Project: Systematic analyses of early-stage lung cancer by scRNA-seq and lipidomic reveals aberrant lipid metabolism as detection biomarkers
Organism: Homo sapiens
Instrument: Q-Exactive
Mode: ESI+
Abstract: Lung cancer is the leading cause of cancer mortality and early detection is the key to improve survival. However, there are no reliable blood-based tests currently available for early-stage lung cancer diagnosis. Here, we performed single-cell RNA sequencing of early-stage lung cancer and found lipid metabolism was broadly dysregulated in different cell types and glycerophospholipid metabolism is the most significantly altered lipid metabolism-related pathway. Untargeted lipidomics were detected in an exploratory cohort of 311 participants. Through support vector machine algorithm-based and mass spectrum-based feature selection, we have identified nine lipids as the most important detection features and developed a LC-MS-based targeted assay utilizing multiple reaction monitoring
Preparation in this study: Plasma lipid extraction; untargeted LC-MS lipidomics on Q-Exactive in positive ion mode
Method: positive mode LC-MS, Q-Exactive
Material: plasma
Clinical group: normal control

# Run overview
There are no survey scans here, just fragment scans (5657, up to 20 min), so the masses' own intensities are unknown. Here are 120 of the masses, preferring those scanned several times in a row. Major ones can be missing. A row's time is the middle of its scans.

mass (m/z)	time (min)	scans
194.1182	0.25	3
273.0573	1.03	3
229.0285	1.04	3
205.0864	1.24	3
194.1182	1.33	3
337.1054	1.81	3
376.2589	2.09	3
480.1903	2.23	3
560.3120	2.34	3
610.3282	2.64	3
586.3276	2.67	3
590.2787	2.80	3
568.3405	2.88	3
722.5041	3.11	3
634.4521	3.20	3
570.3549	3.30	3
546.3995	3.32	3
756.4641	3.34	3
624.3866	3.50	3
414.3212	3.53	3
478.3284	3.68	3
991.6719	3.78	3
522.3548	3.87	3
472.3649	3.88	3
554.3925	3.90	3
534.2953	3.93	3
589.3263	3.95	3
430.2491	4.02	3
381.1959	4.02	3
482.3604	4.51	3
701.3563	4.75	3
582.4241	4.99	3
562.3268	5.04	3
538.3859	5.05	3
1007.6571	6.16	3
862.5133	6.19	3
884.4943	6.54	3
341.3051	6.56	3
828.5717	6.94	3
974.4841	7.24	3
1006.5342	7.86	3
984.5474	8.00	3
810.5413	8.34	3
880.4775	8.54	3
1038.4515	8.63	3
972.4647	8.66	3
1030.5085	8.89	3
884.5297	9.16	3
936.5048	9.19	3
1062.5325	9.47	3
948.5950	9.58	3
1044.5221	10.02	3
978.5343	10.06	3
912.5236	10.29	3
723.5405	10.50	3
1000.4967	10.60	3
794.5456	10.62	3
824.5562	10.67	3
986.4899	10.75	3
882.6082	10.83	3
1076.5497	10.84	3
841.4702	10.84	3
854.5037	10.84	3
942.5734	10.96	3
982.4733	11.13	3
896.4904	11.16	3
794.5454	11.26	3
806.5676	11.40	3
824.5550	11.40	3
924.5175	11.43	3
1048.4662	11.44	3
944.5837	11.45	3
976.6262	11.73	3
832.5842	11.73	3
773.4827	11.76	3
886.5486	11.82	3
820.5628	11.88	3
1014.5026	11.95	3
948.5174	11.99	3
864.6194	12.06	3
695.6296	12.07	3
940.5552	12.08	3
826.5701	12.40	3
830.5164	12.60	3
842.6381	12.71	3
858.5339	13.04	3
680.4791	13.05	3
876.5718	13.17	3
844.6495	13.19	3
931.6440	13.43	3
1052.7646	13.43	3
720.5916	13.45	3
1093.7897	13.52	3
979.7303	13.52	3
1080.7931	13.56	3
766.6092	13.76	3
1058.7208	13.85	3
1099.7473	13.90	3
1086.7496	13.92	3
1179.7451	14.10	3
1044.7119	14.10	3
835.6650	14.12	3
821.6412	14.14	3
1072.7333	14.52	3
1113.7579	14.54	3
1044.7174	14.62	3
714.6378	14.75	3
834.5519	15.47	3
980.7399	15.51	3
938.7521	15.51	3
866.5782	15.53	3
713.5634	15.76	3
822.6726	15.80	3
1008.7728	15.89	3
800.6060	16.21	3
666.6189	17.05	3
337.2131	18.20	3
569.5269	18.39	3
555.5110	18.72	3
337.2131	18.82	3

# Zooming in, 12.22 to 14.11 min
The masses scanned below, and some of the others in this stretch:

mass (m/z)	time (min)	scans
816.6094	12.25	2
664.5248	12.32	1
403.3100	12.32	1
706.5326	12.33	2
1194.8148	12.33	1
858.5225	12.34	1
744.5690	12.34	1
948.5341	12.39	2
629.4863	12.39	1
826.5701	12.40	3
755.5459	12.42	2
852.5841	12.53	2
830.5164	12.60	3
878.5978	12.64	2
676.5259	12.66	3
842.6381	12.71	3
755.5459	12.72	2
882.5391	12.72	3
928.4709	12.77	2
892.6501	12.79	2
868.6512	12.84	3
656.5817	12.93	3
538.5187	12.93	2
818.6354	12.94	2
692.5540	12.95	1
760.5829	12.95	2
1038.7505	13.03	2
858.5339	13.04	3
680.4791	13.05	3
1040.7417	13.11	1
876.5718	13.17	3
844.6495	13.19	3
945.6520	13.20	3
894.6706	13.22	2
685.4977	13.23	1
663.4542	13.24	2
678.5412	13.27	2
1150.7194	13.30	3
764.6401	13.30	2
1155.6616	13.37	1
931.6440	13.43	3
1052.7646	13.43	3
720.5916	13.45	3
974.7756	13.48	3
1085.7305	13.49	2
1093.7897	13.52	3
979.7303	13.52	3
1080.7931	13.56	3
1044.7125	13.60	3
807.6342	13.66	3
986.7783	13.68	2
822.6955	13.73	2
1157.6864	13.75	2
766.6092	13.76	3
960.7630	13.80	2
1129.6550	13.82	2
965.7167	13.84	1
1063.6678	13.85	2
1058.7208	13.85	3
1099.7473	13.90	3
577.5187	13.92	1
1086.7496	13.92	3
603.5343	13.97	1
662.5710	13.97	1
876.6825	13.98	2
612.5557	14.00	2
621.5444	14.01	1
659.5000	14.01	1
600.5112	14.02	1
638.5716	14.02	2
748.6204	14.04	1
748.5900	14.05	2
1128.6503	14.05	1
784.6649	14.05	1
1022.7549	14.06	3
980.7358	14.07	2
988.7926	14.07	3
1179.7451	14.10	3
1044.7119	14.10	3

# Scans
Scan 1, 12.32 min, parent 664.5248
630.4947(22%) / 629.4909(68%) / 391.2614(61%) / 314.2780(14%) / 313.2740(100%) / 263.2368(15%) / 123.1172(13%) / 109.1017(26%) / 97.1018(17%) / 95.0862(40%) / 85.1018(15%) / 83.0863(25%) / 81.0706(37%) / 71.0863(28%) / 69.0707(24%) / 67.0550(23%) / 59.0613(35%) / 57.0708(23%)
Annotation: Precursor loses H2O + NH3 to 629.4909. Fragments with one fitting formula: 123.1172 C9H15+, 109.1017 C8H13+, 97.1018 C7H13+, 95.0862 C7H11+, 85.1018 C6H13+, 83.0863 C6H11+, 81.0706 C6H9+, 71.0863 C5H11+, 69.0707 C5H9+, 67.0550 C5H7+, 59.0613 C2H7N2+, 57.0708 C4H9+. Ranked ion formulas (unconfirmed): C38H70N3O6+, score 0.11.

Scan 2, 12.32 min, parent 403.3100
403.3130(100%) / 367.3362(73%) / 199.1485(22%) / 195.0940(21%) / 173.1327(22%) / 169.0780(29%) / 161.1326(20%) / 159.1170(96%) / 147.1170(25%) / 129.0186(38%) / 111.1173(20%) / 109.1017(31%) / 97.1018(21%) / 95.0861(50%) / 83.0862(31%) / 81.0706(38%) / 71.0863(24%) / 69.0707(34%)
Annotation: Precursor loses HCl to 367.3362. Fragments with one fitting formula: 111.1173 C8H15+, 109.1017 C8H13+, 97.1018 C7H13+, 95.0861 C7H11+, 83.0862 C6H11+, 81.0706 C6H9+, 71.0863 C5H11+, 69.0707 C5H9+. Ranked ion formulas (unconfirmed): C27H44Cl+, score 0.09.

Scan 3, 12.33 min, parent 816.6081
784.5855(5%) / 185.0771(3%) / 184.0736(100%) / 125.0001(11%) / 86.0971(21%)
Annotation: Best ion formula, uncertain: C45H87NO9P+.
Peak assignments:
86.0971 C5H12N+
125.0001 C2H6O4P+
784.5855 C44H83NO8P+

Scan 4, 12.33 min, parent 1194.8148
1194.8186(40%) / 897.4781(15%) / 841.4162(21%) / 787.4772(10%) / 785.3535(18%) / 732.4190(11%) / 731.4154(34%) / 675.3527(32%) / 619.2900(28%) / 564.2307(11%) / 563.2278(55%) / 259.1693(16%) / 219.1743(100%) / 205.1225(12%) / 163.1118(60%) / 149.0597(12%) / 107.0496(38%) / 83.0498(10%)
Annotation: Likely Antioxidant 1010, CC(C)(C)c1cc(CCC(=O)OCC(COC(=O)CCc2cc(C(C)(C)C)c(O)c(C(C)(C)C)c2)(COC(=O)CCc2cc(C(C)(C)C)c(O)c(C(C)(C)C)c2)COC(=O)CCc2cc(C(C)(C)C)c(O)c(C(C)(C)C)c2)cc(C(C)(C)C)c1O (C73H108O12, [M+NH4]+).
Peak assignments:
83.0498 C5H7O+
107.0496 C7H7O+ hydroxybenzyl
149.0597 C9H9O2+
163.1118 C11H15O+
205.1225 C13H17O2+
219.1743 C15H23O+ (piece *Cc1cc(C(C)(C)C)c(O)c(C(C)(C)C)c1)
259.1693 C17H23O2+
675.3527 C40H51O9+
731.4154 C44H59O9+
785.3535 C45H53O12+
787.4772 C48H67O9+
841.4162 C49H61O12+
897.4781 C53H69O12+
1194.8186 C73H112NO12+ (precursor)
Structure candidates for C73H108O12 [M+NH4]+, most likely first:
83% Antioxidant 1010, CC(C)(C)c1cc(CCC(=O)OCC(COC(=O)CCc2cc(C(C)(C)C)c(O)c(C(C)(C)C)c2)(COC(=O)CCc2cc(C(C)(C)C)c(O)c(C(C)(C)C)c2)COC(=O)CCc2cc(C(C)(C)C)c(O)c(C(C)(C)C)c2)cc(C(C)(C)C)c1O
17% other

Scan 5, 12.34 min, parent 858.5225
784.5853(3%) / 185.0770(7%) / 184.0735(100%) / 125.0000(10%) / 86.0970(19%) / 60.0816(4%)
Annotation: Best ion formula, uncertain: C46H78NNaO10P+. This ion alone may not settle the call.
Peak assignments:
86.0970 C5H12N+

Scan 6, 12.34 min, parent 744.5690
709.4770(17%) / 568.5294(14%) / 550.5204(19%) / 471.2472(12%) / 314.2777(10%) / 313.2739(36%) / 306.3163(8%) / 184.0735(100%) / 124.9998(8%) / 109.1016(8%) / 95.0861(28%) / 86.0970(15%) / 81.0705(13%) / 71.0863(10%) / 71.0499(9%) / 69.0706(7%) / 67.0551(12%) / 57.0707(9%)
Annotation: Fragments with one fitting formula: 109.1016 C8H13+, 95.0861 C7H11+, 86.0970 C5H12N+, 81.0705 C6H9+, 71.0863 C5H11+, 69.0706 C5H9+, 67.0551 C5H7+, 57.0707 C4H9+.

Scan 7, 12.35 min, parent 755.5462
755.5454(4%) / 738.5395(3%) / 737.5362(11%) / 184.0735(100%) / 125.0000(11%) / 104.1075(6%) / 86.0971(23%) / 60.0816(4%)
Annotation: Precursor loses H2O to 737.5362. Fragments with one fitting formula: 104.1075 C5H14NO+, 86.0971 C5H12N+.

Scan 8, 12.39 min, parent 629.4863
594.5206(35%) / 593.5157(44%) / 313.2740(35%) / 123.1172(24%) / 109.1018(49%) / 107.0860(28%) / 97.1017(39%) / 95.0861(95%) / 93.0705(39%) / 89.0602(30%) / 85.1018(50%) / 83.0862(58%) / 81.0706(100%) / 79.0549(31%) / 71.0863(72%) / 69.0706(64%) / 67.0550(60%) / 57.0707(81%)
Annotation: Precursor loses HCl to 593.5157. Fragments with one fitting formula: 123.1172 C9H15+, 109.1018 C8H13+, 107.0860 C8H11+, 97.1017 C7H13+, 95.0861 C7H11+, 93.0705 C7H9+, 89.0602 C4H9O2+, 85.1018 C6H13+, 83.0862 C6H11+, 81.0706 C6H9+, 79.0549 C6H7+, 71.0863 C5H11+, 69.0706 C5H9+, 67.0550 C5H7+, 57.0707 C4H9+. Ranked ion formulas (unconfirmed): C38H65N2O5+, score 0.10.

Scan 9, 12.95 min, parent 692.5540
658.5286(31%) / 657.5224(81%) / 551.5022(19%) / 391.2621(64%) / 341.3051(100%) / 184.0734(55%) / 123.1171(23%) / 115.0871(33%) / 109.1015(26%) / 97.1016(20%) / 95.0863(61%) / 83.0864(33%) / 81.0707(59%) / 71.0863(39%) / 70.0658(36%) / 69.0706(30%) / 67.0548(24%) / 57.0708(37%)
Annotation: Probably PC O-30:0, C38H78NO7P, as [M+H]+. This scan alone may not settle the call.
Peak assignments:
57.0708 C4H9+
67.0548 C5H7+
69.0706 C5H9+
70.0658 C4H8N+
71.0863 C5H11+
81.0707 C6H9+
83.0864 C6H11+
95.0863 C7H11+
97.1016 C7H13+
109.1015 C8H13+
123.1171 C9H15+
341.3051 C21H41O3+
391.2621 C20H40O5P+
657.5224 C38H74O6P+

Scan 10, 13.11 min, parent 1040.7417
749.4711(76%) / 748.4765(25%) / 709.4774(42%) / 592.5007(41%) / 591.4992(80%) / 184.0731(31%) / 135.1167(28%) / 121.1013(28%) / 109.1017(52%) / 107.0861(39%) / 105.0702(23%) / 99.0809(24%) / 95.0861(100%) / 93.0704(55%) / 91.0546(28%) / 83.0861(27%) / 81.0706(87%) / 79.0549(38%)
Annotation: Fragments with one fitting formula: 109.1017 C8H13+, 107.0861 C8H11+, 105.0702 C8H9+, 95.0861 C7H11+, 93.0704 C7H9+, 91.0546 C7H7+, 83.0861 C6H11+, 81.0706 C6H9+, 79.0549 C6H7+.

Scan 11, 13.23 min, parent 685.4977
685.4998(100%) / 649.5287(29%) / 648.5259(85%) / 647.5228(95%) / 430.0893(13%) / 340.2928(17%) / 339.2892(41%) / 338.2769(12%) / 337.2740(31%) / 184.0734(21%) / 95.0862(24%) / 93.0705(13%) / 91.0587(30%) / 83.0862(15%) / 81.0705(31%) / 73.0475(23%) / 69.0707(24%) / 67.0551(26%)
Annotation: Fragments with one fitting formula: 95.0862 C7H11+, 93.0705 C7H9+, 83.0862 C6H11+, 81.0705 C6H9+, 69.0707 C5H9+, 67.0551 C5H7+.

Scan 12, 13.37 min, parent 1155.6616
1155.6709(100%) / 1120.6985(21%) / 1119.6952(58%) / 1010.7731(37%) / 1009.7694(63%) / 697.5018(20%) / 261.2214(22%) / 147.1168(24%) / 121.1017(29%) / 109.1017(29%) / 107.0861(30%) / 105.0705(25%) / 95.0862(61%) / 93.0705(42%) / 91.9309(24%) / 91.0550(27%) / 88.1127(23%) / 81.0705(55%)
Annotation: Precursor loses HCl to 1119.6952. Fragments with one fitting formula: 121.1017 C9H13+, 109.1017 C8H13+, 107.0861 C8H11+, 105.0705 C8H9+, 95.0862 C7H11+, 93.0705 C7H9+, 91.0550 C7H7+, 88.1127 C5H14N+, 81.0705 C6H9+.

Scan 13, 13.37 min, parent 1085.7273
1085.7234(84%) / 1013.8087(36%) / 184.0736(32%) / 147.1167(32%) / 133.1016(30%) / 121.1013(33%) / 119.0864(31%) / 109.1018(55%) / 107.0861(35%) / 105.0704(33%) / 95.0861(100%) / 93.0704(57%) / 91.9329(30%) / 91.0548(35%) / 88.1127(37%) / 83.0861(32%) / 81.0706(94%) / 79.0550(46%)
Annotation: Fragments with one fitting formula: 133.1016 C10H13+, 119.0864 C9H11+, 109.1018 C8H13+, 107.0861 C8H11+, 105.0704 C8H9+, 95.0861 C7H11+, 93.0704 C7H9+, 91.0548 C7H7+, 88.1127 C5H14N+, 83.0861 C6H11+, 81.0706 C6H9+, 79.0550 C6H7+.

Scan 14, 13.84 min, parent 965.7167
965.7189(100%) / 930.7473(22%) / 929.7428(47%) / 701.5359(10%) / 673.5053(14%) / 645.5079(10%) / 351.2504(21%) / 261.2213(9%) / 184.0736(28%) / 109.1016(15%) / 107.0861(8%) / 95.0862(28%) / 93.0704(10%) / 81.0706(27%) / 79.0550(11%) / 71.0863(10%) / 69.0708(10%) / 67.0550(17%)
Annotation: Precursor loses HCl to 929.7428. Fragments with one fitting formula: 109.1016 C8H13+, 107.0861 C8H11+, 95.0862 C7H11+, 93.0704 C7H9+, 81.0706 C6H9+, 79.0550 C6H7+, 71.0863 C5H11+, 69.0708 C5H9+, 67.0550 C5H7+.

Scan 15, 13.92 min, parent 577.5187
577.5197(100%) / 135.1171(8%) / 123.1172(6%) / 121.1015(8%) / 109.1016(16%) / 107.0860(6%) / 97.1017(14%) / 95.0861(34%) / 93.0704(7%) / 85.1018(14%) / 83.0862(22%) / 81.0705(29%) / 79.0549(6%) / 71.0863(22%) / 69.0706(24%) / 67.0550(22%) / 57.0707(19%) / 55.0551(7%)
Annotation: Ion formula C37H69O4+; adduct and structure open. Class: Glycerolipids.
Peak assignments:
55.0551 C4H7+
57.0707 C4H9+
67.0550 C5H7+
69.0706 C5H9+
71.0863 C5H11+
79.0549 C6H7+
81.0705 C6H9+
83.0862 C6H11+
85.1018 C6H13+
93.0704 C7H9+
95.0861 C7H11+
97.1017 C7H13+
107.0860 C8H11+
109.1016 C8H13+
121.1015 C9H13+
123.1172 C9H15+
135.1171 C10H15+
577.5197 C37H69O4+ (precursor)

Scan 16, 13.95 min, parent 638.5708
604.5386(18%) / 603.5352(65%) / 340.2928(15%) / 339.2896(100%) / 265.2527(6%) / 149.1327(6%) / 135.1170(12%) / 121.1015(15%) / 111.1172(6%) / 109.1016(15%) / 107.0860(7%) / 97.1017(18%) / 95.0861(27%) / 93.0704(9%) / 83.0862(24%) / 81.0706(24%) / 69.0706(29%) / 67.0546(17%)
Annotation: Fragments are those of a diacylglycerol. Mass fits DG 18:1_18:1, C39H72O5, as [M+NH4]+. Double-bond positions are not determined.
Peak assignments:
67.0546 C5H7+
69.0706 C5H9+
81.0706 C6H9+
83.0862 C6H11+
93.0704 C7H9+
95.0861 C7H11+
97.1017 C7H13+
107.0860 C8H11+
109.1016 C8H13+
111.1172 C8H15+
121.1015 C9H13+
135.1170 C10H15+
149.1327 C11H17+
265.2527 C18H33O+
339.2896 C21H39O3+
603.5352 C39H71O4+

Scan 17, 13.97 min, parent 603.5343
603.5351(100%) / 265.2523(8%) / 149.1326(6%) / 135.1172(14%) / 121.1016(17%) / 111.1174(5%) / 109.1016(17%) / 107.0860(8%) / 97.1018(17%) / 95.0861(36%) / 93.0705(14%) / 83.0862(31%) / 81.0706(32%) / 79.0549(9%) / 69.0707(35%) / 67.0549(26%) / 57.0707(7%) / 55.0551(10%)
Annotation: Comes out with scan 16, and the two masses fit one molecule, C39H72O5, as [M+NH4]+ there and [M+H-H2O]+ here. So this ion is probably C39H71O4+.
Peak assignments:
55.0551 C4H7+
57.0707 C4H9+
67.0549 C5H7+
69.0707 C5H9+
79.0549 C6H7+
81.0706 C6H9+
83.0862 C6H11+
93.0705 C7H9+
95.0861 C7H11+
97.1018 C7H13+
107.0860 C8H11+
109.1016 C8H13+
111.1174 C8H15+
121.1016 C9H13+
135.1172 C10H15+
149.1326 C11H17+
265.2523 C18H33O+
603.5351 C39H71O4+ (precursor)

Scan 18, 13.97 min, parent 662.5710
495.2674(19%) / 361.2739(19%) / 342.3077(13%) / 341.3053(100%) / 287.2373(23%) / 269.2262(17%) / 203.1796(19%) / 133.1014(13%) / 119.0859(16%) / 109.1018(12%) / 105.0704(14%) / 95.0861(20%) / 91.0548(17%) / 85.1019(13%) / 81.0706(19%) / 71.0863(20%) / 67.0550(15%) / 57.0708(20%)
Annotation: diacylglycerol; DG 18:0_20:4; C41H72O5; [M+NH4]+. Double-bond positions are not determined.
Peak assignments:
57.0708 C4H9+
67.0550 C5H7+
71.0863 C5H11+
81.0706 C6H9+
85.1019 C6H13+
91.0548 C7H7+
95.0861 C7H11+
105.0704 C8H9+
109.1018 C8H13+
119.0859 C9H11+
133.1014 C10H13+
203.1796 C15H23+
269.2262 C20H29+
287.2373 C20H31O+
341.3053 C21H41O3+
361.2739 C23H37O3+

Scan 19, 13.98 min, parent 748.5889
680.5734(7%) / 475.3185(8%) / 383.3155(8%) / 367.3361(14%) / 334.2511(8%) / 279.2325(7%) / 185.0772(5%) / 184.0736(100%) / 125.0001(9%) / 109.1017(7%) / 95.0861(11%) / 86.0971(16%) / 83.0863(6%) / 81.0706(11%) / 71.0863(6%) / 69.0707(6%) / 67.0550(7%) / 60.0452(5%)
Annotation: Level 3: PC 33:0 | C41H82NO8P | [M+H]+. Sum composition; the individual chains are not resolved.
Peak assignments:
60.0452 C2H6NO+
67.0550 C5H7+
69.0707 C5H9+
71.0863 C5H11+
81.0706 C6H9+
83.0863 C6H11+
86.0971 C5H12N+
95.0861 C7H11+
109.1017 C8H13+
125.0001 C2H6O4P+
279.2325 C18H31O2+
334.2511 C17H37NO3P+
367.3361 C27H43+
383.3155 C23H43O4+
475.3185 C25H48O6P+

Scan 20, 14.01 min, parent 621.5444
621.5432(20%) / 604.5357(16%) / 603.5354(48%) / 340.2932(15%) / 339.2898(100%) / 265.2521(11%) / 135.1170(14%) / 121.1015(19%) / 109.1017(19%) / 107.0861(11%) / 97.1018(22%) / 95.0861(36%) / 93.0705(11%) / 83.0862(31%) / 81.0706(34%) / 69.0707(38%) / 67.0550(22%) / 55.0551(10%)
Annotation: Appears at about the same time as scan 16, and together they fit one molecule, C39H72O5, as [M+NH4]+ there and [M+H]+ here. That would make the ion C39H73O5+.
Peak assignments:
55.0551 C4H7+
67.0550 C5H7+
69.0707 C5H9+
81.0706 C6H9+
83.0862 C6H11+
93.0705 C7H9+
95.0861 C7H11+
97.1018 C7H13+
107.0861 C8H11+
109.1017 C8H13+
121.1015 C9H13+
135.1170 C10H15+
265.2521 C18H33O+
339.2898 C21H39O3+
603.5354 C39H71O4+
621.5432 C39H73O5+ (precursor)

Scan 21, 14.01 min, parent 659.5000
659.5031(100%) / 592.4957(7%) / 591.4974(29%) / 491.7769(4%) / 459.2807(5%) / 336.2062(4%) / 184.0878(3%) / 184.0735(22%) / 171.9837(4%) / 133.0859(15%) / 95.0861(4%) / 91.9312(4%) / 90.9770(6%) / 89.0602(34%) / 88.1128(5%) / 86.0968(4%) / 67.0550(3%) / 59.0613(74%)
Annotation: Appears at about the same time as scan 16, and the two masses fit one molecule, C39H72O5, as [M+NH4]+ there and [M+K]+ here. Without that clue: Fragments with one fitting formula: 95.0861 C7H11+, 89.0602 C4H9O2+, 88.1128 C5H14N+, 86.0968 C5H12N+, 59.0613 C2H7N2+.

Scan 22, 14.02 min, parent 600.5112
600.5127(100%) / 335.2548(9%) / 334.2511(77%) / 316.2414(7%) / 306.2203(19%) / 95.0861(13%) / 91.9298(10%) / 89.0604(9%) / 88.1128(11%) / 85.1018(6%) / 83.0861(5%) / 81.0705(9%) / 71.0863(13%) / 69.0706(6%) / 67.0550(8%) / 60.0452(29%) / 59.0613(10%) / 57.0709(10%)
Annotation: Best ion formula, uncertain: C37H71KNO2+. This ion alone may not settle the call.
Peak assignments:
57.0709 C4H9+
60.0452 C2H6NO+
67.0550 C5H7+
69.0706 C5H9+
71.0863 C5H11+
81.0705 C6H9+
83.0861 C6H11+
85.1018 C6H13+
88.1128 C5H14N+
95.0861 C7H11+
316.2414 C19H35KN+
334.2511 C19H37KNO+
600.5127 C37H71KNO2+ (precursor)

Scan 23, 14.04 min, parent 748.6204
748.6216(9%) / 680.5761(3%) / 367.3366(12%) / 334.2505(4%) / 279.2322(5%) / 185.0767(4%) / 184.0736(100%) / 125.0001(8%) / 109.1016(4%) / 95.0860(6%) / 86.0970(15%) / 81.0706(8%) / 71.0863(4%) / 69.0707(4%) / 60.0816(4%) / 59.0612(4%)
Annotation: Level 3: PC O-34:0 | C42H86NO7P | [M+H]+.
Peak assignments:
81.0706 C6H9+
86.0970 C5H12N+
95.0860 C7H11+
109.1016 C8H13+
125.0001 C2H6O4P+
279.2322 C18H31O2+
367.3366 C27H43+
748.6216 C42H87NO7P+ (precursor)

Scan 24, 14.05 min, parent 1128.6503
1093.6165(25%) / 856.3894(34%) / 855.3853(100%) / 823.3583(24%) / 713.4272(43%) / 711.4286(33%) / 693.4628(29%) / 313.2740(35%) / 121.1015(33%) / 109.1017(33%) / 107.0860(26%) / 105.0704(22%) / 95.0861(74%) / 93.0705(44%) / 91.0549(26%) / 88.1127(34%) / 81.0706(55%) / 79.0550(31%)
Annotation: Precursor loses H2O + NH3 to 1093.6165. Fragments with one fitting formula: 121.1015 C9H13+, 109.1017 C8H13+, 107.0860 C8H11+, 105.0704 C8H9+, 95.0861 C7H11+, 93.0705 C7H9+, 91.0549 C7H7+, 88.1127 C5H14N+, 81.0706 C6H9+, 79.0550 C6H7+.

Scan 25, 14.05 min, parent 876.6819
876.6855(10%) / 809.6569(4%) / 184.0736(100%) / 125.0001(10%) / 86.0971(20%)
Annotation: ether phosphatidylcholine; PC O-44:6; C52H94NO7P; [M+H]+. Only the total of carbons and double bonds is known.
Peak assignments:
86.0971 C5H12N+
125.0001 C2H6O4P+
876.6855 C52H95NO7P+ (precursor)

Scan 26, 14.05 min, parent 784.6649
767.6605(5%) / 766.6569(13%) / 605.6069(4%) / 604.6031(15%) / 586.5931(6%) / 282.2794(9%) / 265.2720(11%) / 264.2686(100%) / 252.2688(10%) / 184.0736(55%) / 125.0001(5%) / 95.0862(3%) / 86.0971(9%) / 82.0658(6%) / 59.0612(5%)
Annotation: Level 3: HexCer 18:1;O2/22:0 | C46H89NO8 | [M+H]+.
Peak assignments:
82.0658 C5H8N+
252.2688 C17H34N+
264.2686 C18H34N+
282.2794 C18H36NO+
586.5931 C40H76NO+
604.6031 C40H78NO2+
766.6569 C46H88NO7+

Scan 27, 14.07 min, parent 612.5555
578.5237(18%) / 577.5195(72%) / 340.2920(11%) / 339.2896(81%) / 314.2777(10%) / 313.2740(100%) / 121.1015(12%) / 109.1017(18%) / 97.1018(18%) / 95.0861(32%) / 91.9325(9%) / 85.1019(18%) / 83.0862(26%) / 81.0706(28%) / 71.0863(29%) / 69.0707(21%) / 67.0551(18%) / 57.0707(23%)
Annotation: DG 16:0_18:1, C37H70O5, [M+NH4]+; diacylglycerol by its class-specific fragments.
Peak assignments:
57.0707 C4H9+
67.0551 C5H7+
69.0707 C5H9+
71.0863 C5H11+
81.0706 C6H9+
83.0862 C6H11+
85.1019 C6H13+
95.0861 C7H11+
97.1018 C7H13+
109.1017 C8H13+
121.1015 C9H13+
313.2740 C19H37O3+
339.2896 C21H39O3+
577.5195 C37H69O4+

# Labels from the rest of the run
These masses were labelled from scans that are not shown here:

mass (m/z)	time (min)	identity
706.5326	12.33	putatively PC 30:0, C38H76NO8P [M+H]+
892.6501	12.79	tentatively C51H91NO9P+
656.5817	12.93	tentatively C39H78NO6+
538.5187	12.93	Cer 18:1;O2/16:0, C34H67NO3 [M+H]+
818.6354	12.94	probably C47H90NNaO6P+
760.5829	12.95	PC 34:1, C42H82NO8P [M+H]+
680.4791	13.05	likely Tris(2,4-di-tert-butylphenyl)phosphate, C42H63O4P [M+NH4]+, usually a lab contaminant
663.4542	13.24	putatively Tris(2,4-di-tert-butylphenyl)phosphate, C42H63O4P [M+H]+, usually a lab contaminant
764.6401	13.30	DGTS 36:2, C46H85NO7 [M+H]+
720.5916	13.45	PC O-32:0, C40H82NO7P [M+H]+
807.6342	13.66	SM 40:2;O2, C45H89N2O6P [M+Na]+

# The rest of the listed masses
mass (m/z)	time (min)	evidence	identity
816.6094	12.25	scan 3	tentatively C45H87NO9P+
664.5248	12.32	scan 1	no label
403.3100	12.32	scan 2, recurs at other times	no label (perhaps background, or a peak's tail)
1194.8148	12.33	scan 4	likely Antioxidant 1010, C73H108O12 [M+NH4]+, usually a lab contaminant
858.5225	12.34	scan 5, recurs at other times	tentatively C46H78NNaO10P+ (perhaps background, or a peak's tail)
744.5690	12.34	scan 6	no label
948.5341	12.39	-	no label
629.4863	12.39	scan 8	no label
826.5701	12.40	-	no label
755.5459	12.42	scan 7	no label
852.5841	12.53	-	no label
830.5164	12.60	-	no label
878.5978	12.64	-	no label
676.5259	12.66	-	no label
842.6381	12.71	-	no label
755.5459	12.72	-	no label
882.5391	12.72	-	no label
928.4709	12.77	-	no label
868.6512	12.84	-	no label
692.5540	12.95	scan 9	likely PC O-30:0, C38H78NO7P [M+H]+
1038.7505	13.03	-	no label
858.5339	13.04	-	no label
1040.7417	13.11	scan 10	no label
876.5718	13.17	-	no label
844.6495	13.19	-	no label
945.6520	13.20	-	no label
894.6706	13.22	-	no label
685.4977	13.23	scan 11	no label
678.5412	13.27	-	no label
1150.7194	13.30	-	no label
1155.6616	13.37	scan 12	no label
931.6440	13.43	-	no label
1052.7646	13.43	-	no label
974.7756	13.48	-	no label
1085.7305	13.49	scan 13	no label
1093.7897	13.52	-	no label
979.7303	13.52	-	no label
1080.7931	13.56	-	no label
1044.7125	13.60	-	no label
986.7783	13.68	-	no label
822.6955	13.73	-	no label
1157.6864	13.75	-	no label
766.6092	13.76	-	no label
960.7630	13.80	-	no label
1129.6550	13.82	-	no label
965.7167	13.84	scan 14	no label
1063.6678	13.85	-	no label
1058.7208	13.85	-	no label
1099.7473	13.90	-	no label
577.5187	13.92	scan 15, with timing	probably [M+H-H2O]+ of the molecule that gives 612.5557 (DG 16:0_18:1)
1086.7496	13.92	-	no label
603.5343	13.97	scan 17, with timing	probably [M+H-H2O]+ of the molecule that gives 638.5716 (DG 18:1_18:1)
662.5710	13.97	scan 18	DG 18:0_20:4, C41H72O5 [M+NH4]+
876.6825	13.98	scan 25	PC O-44:6, C52H94NO7P [M+H]+
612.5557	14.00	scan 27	DG 16:0_18:1, C37H70O5 [M+NH4]+
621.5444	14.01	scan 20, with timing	probably [M+H]+ of the molecule that gives 638.5716 (DG 18:1_18:1)
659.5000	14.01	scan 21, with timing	probably [M+K]+ of the molecule that gives 638.5716 (DG 18:1_18:1)
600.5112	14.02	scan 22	tentatively C37H71KNO2+
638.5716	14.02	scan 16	DG 18:1_18:1, C39H72O5 [M+NH4]+
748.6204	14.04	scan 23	PC O-34:0, C42H86NO7P [M+H]+
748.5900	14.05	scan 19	PC 33:0, C41H82NO8P [M+H]+
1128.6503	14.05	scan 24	no label
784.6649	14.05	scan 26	HexCer 18:1;O2/22:0, C46H89NO8 [M+H]+
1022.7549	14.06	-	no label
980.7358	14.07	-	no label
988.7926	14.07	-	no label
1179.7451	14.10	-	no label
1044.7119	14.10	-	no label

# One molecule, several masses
- At 14.00 min, 2 masses probably come from one molecule, DG 16:0_18:1 (C37H70O5): 612.5557 [M+NH4]+ and 577.5187 [M+H-H2O]+.
- At 14.02 min, 4 masses probably come from one molecule, DG 18:1_18:1 (C39H72O5): 638.5716 [M+NH4]+, 621.5444 [M+H]+, 659.5000 [M+K]+ and 603.5343 [M+H-H2O]+.